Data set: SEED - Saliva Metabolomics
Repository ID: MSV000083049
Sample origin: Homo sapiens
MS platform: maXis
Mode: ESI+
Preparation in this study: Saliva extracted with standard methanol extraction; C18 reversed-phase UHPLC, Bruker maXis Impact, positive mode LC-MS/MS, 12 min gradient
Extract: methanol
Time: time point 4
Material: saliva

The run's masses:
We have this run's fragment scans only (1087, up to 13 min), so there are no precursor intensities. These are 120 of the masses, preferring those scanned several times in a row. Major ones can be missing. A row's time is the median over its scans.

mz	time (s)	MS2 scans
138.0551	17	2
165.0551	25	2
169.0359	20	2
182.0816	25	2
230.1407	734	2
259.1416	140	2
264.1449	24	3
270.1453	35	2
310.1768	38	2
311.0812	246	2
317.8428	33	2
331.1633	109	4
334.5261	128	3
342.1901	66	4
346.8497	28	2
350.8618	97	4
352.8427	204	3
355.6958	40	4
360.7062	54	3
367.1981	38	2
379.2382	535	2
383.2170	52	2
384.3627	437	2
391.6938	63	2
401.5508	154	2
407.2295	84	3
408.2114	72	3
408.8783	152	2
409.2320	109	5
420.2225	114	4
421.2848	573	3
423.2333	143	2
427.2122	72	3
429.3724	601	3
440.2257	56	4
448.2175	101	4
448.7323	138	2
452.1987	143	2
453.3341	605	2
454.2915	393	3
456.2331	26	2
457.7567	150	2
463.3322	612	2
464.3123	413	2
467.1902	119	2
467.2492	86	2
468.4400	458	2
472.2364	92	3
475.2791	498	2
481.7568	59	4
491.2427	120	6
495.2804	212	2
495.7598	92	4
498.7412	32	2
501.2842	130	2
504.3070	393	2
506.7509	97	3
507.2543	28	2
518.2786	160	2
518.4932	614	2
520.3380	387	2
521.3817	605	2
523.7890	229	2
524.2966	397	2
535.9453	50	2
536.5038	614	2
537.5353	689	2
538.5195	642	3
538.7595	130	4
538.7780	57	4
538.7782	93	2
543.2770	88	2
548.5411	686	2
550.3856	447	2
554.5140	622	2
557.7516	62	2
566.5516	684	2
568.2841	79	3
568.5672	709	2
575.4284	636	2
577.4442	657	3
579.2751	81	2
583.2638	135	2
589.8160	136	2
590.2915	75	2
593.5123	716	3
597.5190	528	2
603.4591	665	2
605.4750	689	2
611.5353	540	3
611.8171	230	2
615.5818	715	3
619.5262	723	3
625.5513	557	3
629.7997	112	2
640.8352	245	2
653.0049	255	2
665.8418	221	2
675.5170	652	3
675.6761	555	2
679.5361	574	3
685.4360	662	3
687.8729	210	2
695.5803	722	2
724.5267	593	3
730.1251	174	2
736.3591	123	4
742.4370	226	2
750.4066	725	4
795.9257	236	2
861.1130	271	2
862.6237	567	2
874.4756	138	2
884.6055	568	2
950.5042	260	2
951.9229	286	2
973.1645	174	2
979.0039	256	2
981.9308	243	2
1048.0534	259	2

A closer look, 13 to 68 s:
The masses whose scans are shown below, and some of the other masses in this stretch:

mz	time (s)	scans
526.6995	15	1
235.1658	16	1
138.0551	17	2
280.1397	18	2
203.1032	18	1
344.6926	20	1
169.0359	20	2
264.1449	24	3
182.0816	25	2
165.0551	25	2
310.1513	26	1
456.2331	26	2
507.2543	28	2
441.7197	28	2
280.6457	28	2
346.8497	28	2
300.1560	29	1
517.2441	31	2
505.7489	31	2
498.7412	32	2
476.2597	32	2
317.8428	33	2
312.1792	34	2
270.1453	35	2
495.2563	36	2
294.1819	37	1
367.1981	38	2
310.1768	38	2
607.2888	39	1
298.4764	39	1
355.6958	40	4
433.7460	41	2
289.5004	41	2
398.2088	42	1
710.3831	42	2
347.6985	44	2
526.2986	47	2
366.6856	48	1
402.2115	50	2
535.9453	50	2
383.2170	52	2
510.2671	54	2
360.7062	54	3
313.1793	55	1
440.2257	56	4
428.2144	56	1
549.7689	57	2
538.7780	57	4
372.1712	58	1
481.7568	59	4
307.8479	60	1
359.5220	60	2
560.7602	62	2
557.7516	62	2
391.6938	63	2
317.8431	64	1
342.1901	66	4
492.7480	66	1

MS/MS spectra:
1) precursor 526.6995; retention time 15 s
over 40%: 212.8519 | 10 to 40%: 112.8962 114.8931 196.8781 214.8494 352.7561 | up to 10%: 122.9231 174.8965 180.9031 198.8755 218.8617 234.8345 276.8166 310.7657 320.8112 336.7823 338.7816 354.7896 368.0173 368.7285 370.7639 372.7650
Reads as inorganic or metal-containing ion.

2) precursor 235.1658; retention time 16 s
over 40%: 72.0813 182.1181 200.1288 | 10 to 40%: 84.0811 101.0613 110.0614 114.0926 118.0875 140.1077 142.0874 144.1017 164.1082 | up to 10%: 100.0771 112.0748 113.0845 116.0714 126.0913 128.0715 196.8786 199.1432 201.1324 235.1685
Likely formula C10H22N2O4 ([M+H]+, ion C10H23N2O4+).
Peaks: 72.0813: C4H10N+ (C6H13NO4 lost); 84.0811: C5H10N+ (C5H13NO4 lost); 100.0771: C5H10NO+ (C5H13NO3 lost); 110.0614: C6H8NO+; 112.0748: C6H10NO+; 114.0926: C6H12NO+ (C4H11NO3 lost); 116.0714: C5H10NO2+ (C5H13NO2 lost); 118.0875: C5H12NO2+ (C5H11NO2 lost); 126.0913: C7H12NO+; 128.0715: C6H10NO2+; 140.1077: C8H14NO+; 142.0874: C7H12NO2+; 144.1017: C7H14NO2+ (C3H9NO2 lost); 164.1082: C10H14NO+; 182.1181: C10H16NO2+ (2 H2O + NH3 lost); 199.1432: C10H19N2O2+ (2 H2O lost); 200.1288: C10H18NO3+ (H2O + NH3 lost)
Possible structures for C10H22N2O4 [M+H]+ (probability): 0.08 CC1OC(O)C(NCCCCN)C(O)C1O (in silico); 0.03 CC(O)C(O)C(O)C(C=O)NCCCCN (in silico); 0.89 not listed

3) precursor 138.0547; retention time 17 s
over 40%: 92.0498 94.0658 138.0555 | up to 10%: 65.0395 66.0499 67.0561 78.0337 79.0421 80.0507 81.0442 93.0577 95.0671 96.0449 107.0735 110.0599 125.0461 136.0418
The ion is C7H8NO2+.
Peaks: 65.0395: C5H5+ (C2H3NO2 lost); 78.0337: C5H4N+ (C2H4O2 lost); 92.0498: C6H6N+ (CH2O2 lost); 94.0658: C6H8N+ (CO2 lost); 96.0449: C5H6NO+ (C2H2O lost); 110.0599: C6H8NO+ (CO lost); 138.0555: C7H8NO2+ precursor

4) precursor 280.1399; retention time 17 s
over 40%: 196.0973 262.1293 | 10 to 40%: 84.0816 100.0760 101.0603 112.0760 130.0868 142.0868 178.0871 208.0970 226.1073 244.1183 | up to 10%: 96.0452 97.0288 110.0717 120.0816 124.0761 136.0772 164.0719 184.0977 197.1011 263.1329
Likely formula C11H21NO7 ([M+H]+, ion C11H22NO7+).
Peaks: 84.0816: C5H10N+ (C6H12O7 lost); 96.0452: C5H6NO+; 97.0288: C5H5O2+; 100.0760: C5H10NO+ (C6H12O6 lost); 101.0603: C5H9O2+ (C6H13NO5 lost); 112.0760: C6H10NO+ (C5H12O6 lost); 120.0816: C8H10N+; 124.0761: C7H10NO+; 130.0868: C6H12NO2+ (C5H10O5 lost); 136.0772: C8H10NO+; 142.0868: C7H12NO2+ (C4H10O5 lost); 164.0719: C9H10NO2+; 178.0871: C10H12NO2+; 184.0977: C9H14NO3+; 196.0973: C10H14NO3+; 208.0970: C11H14NO3+; 226.1073: C11H16NO4+ (3 H2O lost); 244.1183: C11H18NO5+ (2 H2O lost); 262.1293: C11H20NO6+ (H2O lost)
Possible structures for C11H21NO7 [M+H]+ (probability): 0.17 O=C(O)CCCCNCC(=O)C(O)C(O)C(O)CO; 0.05 O=CC(NCCCCC(=O)O)C(O)C(O)C(O)CO; 0.03 O=C(O)CCCCNCC1(O)OC(CO)C(O)C1O (in silico); 0.75 not listed

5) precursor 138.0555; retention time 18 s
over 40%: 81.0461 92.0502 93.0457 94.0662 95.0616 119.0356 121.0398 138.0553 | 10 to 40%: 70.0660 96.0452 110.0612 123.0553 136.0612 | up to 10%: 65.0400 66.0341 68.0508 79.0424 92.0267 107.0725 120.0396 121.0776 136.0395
The ion is C7H8NO2+. Some main peaks are unassigned, so the spectrum may be mixed.

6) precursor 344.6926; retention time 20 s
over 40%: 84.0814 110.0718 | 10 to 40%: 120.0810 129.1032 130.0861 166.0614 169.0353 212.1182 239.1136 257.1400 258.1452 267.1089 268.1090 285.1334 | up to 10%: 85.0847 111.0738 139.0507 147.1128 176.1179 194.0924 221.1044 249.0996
By mass alone: 129.1032 C6H13N2O+, 120.0810 C8H10N+, 84.0814 C5H10N+. Possible markers: 120.0810 (phenylalanine immonium), 84.0814 (lysine or pipecolate immonium).

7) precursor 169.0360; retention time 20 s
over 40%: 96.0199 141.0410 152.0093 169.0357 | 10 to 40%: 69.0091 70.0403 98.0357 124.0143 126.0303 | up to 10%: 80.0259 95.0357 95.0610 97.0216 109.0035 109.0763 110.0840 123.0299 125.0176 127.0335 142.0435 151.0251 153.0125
[M+H]+ of Uric acid (C5H4N4O3); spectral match. O=c1[nH]c(=O)c2[nH]c(=O)[nH]c2[nH]1.
Peaks: 69.0091: C2HN2O+ (C3H4N2O2 lost); 96.0199: C3H2N3O+ (C2H3NO2 lost); 98.0357: C3H4N3O+ (C2HNO2 lost); 123.0299: C4H3N4O+ (CH2O2 lost); 124.0143: C4H2N3O2+ (CH3NO lost); 126.0303: C4H4N3O2+ (HNCO lost); 141.0410: C4H5N4O2+ (CO lost); 151.0251: C5H3N4O2+ (H2O lost); 169.0357: C5H5N4O3+ precursor

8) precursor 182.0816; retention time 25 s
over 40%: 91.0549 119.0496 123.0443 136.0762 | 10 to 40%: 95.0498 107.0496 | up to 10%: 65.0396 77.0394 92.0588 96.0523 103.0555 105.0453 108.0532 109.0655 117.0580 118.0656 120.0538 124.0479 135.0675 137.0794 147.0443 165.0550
C9H11NO3, seen as [M+H]+. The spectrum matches Tyrosine, NC(Cc1ccc(O)cc1)C(=O)O (MSI level 2).
Peaks: 65.0396: C5H5+ (C4H7NO3 lost); 77.0394: C6H5+ phenyl; 91.0549: C7H7+ benzyl/tropylium; 95.0498: C6H7O+ (C3H5NO2 lost); 103.0555: C8H7+ (CH5NO3 lost); 107.0496: C7H7O+ hydroxybenzyl; 109.0655: C7H9O+ (C2H3NO2 lost); 118.0656: C8H8N+ (CH2O2 + H2O lost); 119.0496: C8H7O+ (CH5NO2 lost); 123.0443: C7H7O2+ (C2H5NO lost); 136.0762: C8H10NO+ tyrosine immonium; 147.0443: C9H7O2+ (H2O + NH3 lost); 165.0550: C9H9O3+ (NH3 lost)

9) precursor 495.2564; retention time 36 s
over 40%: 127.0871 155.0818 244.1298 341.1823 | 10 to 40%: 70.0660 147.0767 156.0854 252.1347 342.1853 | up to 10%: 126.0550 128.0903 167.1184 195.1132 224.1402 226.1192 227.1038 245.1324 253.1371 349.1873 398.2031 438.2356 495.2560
Likely formula C22H34N6O7 ([M+H]+, ion C22H35N6O7+). Class: Polypeptides.
Peaks: 70.0660: C4H8N+; 126.0550: C6H8NO2+; 127.0871: C6H11N2O+; 147.0767: C5H11N2O3+; 155.0818: C7H11N2O2+; 195.1132: C10H15N2O2+; 244.1298: C10H18N3O4+; 252.1347: C12H18N3O3+; 341.1823: C15H25N4O5+ (C7H10N2O2 lost); 438.2356: C20H32N5O6+ (C2H3NO lost); 495.2560: C22H35N6O7+ precursor
Possible structures for C22H34N6O7 [M+H]+ (probability): 0.23 NCC(=O)N1CCCC1C(=O)N1CCCC1C(=O)N1CCCC1C(=O)NC(CCC(N)=O)C(=O)O (in silico); 0.77 not listed

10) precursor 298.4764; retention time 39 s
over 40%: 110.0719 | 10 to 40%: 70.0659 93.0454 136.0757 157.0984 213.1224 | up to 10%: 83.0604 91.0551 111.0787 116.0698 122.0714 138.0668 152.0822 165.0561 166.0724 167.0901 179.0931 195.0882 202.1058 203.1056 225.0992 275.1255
By mass alone: 83.0604 C4H7N2+, 70.0659 C4H8N+.

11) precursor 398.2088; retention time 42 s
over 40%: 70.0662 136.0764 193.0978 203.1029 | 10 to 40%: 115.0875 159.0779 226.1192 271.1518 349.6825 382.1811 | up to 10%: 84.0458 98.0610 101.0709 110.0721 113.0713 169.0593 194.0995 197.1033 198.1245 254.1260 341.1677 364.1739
By mass alone: 115.0875 C5H11N2O+, 113.0713 C5H9N2O+, 101.0709 C4H9N2O+, 98.0610 C5H8NO+, 84.0458 C4H6NO+, 70.0662 C4H8N+. Possible markers: 70.0662 (proline immonium). Formula candidates: C19H32N3O4S+, score 0.08.

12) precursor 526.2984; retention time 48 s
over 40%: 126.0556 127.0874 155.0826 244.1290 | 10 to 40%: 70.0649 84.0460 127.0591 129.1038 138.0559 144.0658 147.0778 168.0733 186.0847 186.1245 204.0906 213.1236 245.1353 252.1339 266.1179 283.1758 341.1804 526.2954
Likely formula C23H39N7O7 ([M+H]+, ion C23H40N7O7+). Class: Polypeptides.
Peaks: 70.0649: C4H8N+; 126.0556: C6H8NO2+; 127.0874: C6H11N2O+; 138.0559: C7H8NO2+; 144.0658: C6H10NO3+; 147.0778: C5H11N2O3+; 155.0826: C7H11N2O2+; 186.1245: C8H16N3O2+; 213.1236: C10H17N2O3+; 252.1339: C12H18N3O3+; 266.1179: C17H16NO2+; 526.2954: C23H40N7O7+ precursor
Possible structures for C23H39N7O7 [M+H]+ (probability): 0.11 NCCCCC(N)C(=O)NCC(=O)N1CCCC1C(=O)N1CCCC1C(=O)NC(CCC(N)=O)C(=O)O (in silico); 0.05 NCCCCC(NC(=O)C1CCCN1C(=O)CN)C(=O)N1CCCC1C(=O)NC(CCC(N)=O)C(=O)O (in silico); 0.03 NCCCCC(NC(=O)CN)C(=O)N1CCCC1C(=O)N1CCCC1C(=O)NC(CCC(N)=O)C(=O)O (in silico); 0.81 not listed

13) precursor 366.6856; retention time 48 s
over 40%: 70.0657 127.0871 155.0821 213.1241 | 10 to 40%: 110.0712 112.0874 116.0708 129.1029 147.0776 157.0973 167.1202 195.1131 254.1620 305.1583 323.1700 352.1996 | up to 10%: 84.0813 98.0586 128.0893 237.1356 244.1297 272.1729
By mass alone: 116.0708 C5H10NO2+, 84.0813 C5H10N+, 70.0657 C4H8N+. Possible markers: 70.0657 (proline immonium).

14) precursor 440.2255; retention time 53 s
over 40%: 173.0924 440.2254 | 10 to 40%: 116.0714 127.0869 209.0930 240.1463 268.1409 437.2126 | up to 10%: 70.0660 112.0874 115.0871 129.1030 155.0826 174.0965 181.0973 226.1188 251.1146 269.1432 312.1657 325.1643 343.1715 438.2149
Likely formula C18H29N7O6 ([M+H]+, ion C18H30N7O6+). Class: Polypeptides.
Peaks: 70.0660: C4H8N+; 112.0874: C5H10N3+; 115.0871: C5H11N2O+; 116.0714: C5H10NO2+; 127.0869: C6H11N2O+; 129.1030: C6H13N2O+; 155.0826: C7H11N2O2+; 173.0924: C7H13N2O3+; 181.0973: C9H13N2O2+; 209.0930: C10H13N2O3+; 226.1188: C10H16N3O3+; 251.1146: C11H15N4O3+ (C7H15N3O3 lost); 268.1409: C11H18N5O3+ (C7H12N2O3 lost); 312.1657: C13H22N5O4+ (C5H8N2O2 lost); 343.1715: C13H23N6O5+ (C5H7NO lost); 440.2254: C18H30N7O6+ precursor
Possible structures for C18H29N7O6 [M+H]+ (probability): 0.21 N=C(N)NCCCC(NC(=O)C1CCC(=O)N1)C(=O)NCC(=O)N1CCCC1C(=O)O (in silico); 0.79 not listed

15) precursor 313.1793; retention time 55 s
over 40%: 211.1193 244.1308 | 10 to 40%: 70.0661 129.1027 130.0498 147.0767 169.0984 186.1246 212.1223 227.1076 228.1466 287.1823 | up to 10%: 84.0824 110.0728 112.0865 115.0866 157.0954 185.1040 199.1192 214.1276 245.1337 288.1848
By mass alone: 115.0866 C5H11N2O+, 70.0661 C4H8N+. Possible markers: 70.0661 (proline immonium).

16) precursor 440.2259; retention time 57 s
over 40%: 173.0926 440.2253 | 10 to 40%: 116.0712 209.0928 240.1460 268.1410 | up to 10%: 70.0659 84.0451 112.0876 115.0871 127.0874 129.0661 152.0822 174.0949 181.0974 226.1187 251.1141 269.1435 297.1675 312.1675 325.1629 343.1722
Likely formula C18H29N7O6 ([M+H]+, ion C18H30N7O6+).
Peaks: 70.0659: C4H8N+; 84.0451: C4H6NO+; 112.0876: C5H10N3+; 115.0871: C5H11N2O+; 116.0712: C5H10NO2+; 127.0874: C6H11N2O+; 129.0661: C5H9N2O2+; 152.0822: C7H10N3O+; 173.0926: C7H13N2O3+; 181.0974: C9H13N2O2+; 209.0928: C10H13N2O3+; 226.1187: C10H16N3O3+; 251.1141: C11H15N4O3+ (C7H15N3O3 lost); 268.1410: C11H18N5O3+ (C7H12N2O3 lost); 297.1675: C12H21N6O3+ (C6H9NO3 lost); 312.1675: C13H22N5O4+ (C5H8N2O2 lost); 343.1722: C13H23N6O5+ (C5H7NO lost); 440.2253: C18H30N7O6+ precursor
Possible structures for C18H29N7O6 [M+H]+ (probability): 0.21 N=C(N)NCCCC(NC(=O)C1CCC(=O)N1)C(=O)NCC(=O)N1CCCC1C(=O)O (in silico); 0.79 not listed

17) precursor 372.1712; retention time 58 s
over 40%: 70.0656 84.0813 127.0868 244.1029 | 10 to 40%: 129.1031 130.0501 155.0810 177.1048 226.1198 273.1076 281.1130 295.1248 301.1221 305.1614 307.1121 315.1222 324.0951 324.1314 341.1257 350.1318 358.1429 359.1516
By mass alone: 130.0501 C5H8NO3+, 129.1031 C6H13N2O+, 84.0813 C5H10N+, 70.0656 C4H8N+. Possible markers: 84.0813 (lysine or pipecolate immonium), 70.0656 (proline immonium).

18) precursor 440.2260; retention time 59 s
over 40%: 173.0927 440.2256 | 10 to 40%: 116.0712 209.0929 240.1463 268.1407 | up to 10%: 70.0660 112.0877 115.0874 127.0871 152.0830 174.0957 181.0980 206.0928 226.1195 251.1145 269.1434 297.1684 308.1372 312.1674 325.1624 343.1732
Likely formula C18H29N7O6 ([M+H]+, ion C18H30N7O6+).
Peaks: 70.0660: C4H8N+; 112.0877: C5H10N3+; 115.0874: C5H11N2O+; 116.0712: C5H10NO2+; 127.0871: C6H11N2O+; 152.0830: C7H10N3O+; 173.0927: C7H13N2O3+; 181.0980: C9H13N2O2+; 206.0928: C10H12N3O2+; 209.0929: C10H13N2O3+; 226.1195: C10H16N3O3+; 251.1145: C11H15N4O3+ (C7H15N3O3 lost); 268.1407: C11H18N5O3+ (C7H12N2O3 lost); 312.1674: C13H22N5O4+ (C5H8N2O2 lost); 343.1732: C13H23N6O5+ (C5H7NO lost); 440.2256: C18H30N7O6+ precursor
Possible structures for C18H29N7O6 [M+H]+ (probability): 0.21 N=C(N)NCCCC(NC(=O)C1CCC(=O)N1)C(=O)NCC(=O)N1CCCC1C(=O)O (in silico); 0.79 not listed

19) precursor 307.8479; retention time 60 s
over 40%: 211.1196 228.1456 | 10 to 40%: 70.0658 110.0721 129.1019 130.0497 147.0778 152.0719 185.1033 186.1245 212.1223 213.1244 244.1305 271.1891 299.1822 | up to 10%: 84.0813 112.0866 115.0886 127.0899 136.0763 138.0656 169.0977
By mass alone: 84.0813 C5H10N+, 70.0658 C4H8N+. Possible markers: 70.0658 (proline immonium).

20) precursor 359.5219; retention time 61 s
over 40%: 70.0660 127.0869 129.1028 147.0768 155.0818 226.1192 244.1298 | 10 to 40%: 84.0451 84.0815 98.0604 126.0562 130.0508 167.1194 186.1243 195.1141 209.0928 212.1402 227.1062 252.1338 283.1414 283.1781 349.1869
By mass alone: 126.0562 C6H8NO2+, 84.0815 C5H10N+, 84.0451 C4H6NO+, 70.0660 C4H8N+. Possible markers: 84.0815 (lysine or pipecolate immonium), 84.0451 (glutamate or glutamine fragment), 70.0660 (proline immonium).

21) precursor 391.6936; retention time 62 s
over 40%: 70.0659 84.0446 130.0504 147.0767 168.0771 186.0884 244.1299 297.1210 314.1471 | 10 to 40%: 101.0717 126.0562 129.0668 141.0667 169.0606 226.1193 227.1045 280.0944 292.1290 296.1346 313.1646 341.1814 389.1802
By mass alone: 130.0504 C5H8NO3+, 126.0562 C6H8NO2+, 101.0717 C4H9N2O+, 84.0446 C4H6NO+, 70.0659 C4H8N+. Possible markers: 84.0446 (glutamate or glutamine fragment), 70.0659 (proline immonium).

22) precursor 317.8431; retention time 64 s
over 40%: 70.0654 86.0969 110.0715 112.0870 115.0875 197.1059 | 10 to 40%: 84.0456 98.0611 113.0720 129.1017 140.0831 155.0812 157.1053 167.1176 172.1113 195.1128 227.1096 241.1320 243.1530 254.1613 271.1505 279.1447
By mass alone: 115.0875 C5H11N2O+, 113.0720 C5H9N2O+, 98.0611 C5H8NO+, 86.0969 C5H12N+, 84.0456 C4H6NO+, 70.0654 C4H8N+. Possible markers: 86.0969 (leucine or isoleucine immonium), 84.0456 (glutamate or glutamine fragment), 70.0654 (proline immonium).

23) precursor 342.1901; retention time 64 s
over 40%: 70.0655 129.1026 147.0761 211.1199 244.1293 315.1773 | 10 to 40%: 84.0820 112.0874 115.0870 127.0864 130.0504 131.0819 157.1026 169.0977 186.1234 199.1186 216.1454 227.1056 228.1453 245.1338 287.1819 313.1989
By mass alone: 157.1026 C12H13+, 147.0761 C5H11N2O3+, 130.0504 C5H8NO3+, 115.0870 C5H11N2O+, 84.0820 C5H10N+, 70.0655 C4H8N+. Possible markers: 70.0655 (proline immonium).

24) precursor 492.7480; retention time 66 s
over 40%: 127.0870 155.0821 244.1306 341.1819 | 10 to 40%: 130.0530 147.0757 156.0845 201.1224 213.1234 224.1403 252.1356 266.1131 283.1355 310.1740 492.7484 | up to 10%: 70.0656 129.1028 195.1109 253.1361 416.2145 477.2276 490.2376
By mass alone: 147.0757 C5H11N2O3+, 70.0656 C4H8N+.

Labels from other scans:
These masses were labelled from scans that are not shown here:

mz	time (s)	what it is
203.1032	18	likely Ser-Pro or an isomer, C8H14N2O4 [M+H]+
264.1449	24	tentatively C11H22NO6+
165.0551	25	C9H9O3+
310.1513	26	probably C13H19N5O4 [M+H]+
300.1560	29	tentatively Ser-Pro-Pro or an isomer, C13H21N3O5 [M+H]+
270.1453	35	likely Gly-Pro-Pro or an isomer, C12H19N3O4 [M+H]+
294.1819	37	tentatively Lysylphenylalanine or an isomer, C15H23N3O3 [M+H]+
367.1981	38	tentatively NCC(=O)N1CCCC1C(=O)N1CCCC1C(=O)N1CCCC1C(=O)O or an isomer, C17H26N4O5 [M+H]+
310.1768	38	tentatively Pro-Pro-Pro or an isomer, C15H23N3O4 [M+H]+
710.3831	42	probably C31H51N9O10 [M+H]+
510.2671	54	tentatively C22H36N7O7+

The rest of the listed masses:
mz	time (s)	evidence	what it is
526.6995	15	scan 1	probably an inorganic or metal-containing ion
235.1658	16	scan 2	probably C10H22N2O4 [M+H]+
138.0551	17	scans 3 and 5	C7H8NO2+
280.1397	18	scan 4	probably C11H21NO7 [M+H]+
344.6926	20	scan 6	unknown
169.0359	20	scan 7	putatively Uric acid, C5H4N4O3 [M+H]+
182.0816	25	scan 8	putatively Tyrosine, C9H11NO3 [M+H]+
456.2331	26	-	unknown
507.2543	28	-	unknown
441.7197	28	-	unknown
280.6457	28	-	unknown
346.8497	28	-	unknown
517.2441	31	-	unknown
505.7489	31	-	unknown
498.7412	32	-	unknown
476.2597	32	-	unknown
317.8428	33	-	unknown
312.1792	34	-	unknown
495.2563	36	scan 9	probably C22H34N6O7 [M+H]+
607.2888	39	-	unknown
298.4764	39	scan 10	unknown
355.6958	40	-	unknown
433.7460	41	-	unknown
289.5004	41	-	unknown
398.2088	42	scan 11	unknown
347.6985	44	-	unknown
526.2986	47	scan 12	probably C23H39N7O7 [M+H]+
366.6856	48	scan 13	unknown
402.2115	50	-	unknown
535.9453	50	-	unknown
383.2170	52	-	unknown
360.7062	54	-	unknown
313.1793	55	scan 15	unknown
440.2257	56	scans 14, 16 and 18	probably C18H29N7O6 [M+H]+
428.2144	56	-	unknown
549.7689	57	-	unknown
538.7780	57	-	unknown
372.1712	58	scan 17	unknown
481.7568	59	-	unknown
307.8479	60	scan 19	unknown
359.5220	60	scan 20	unknown
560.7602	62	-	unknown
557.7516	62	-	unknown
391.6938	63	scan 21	unknown
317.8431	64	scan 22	unknown
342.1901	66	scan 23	unknown
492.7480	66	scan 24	unknown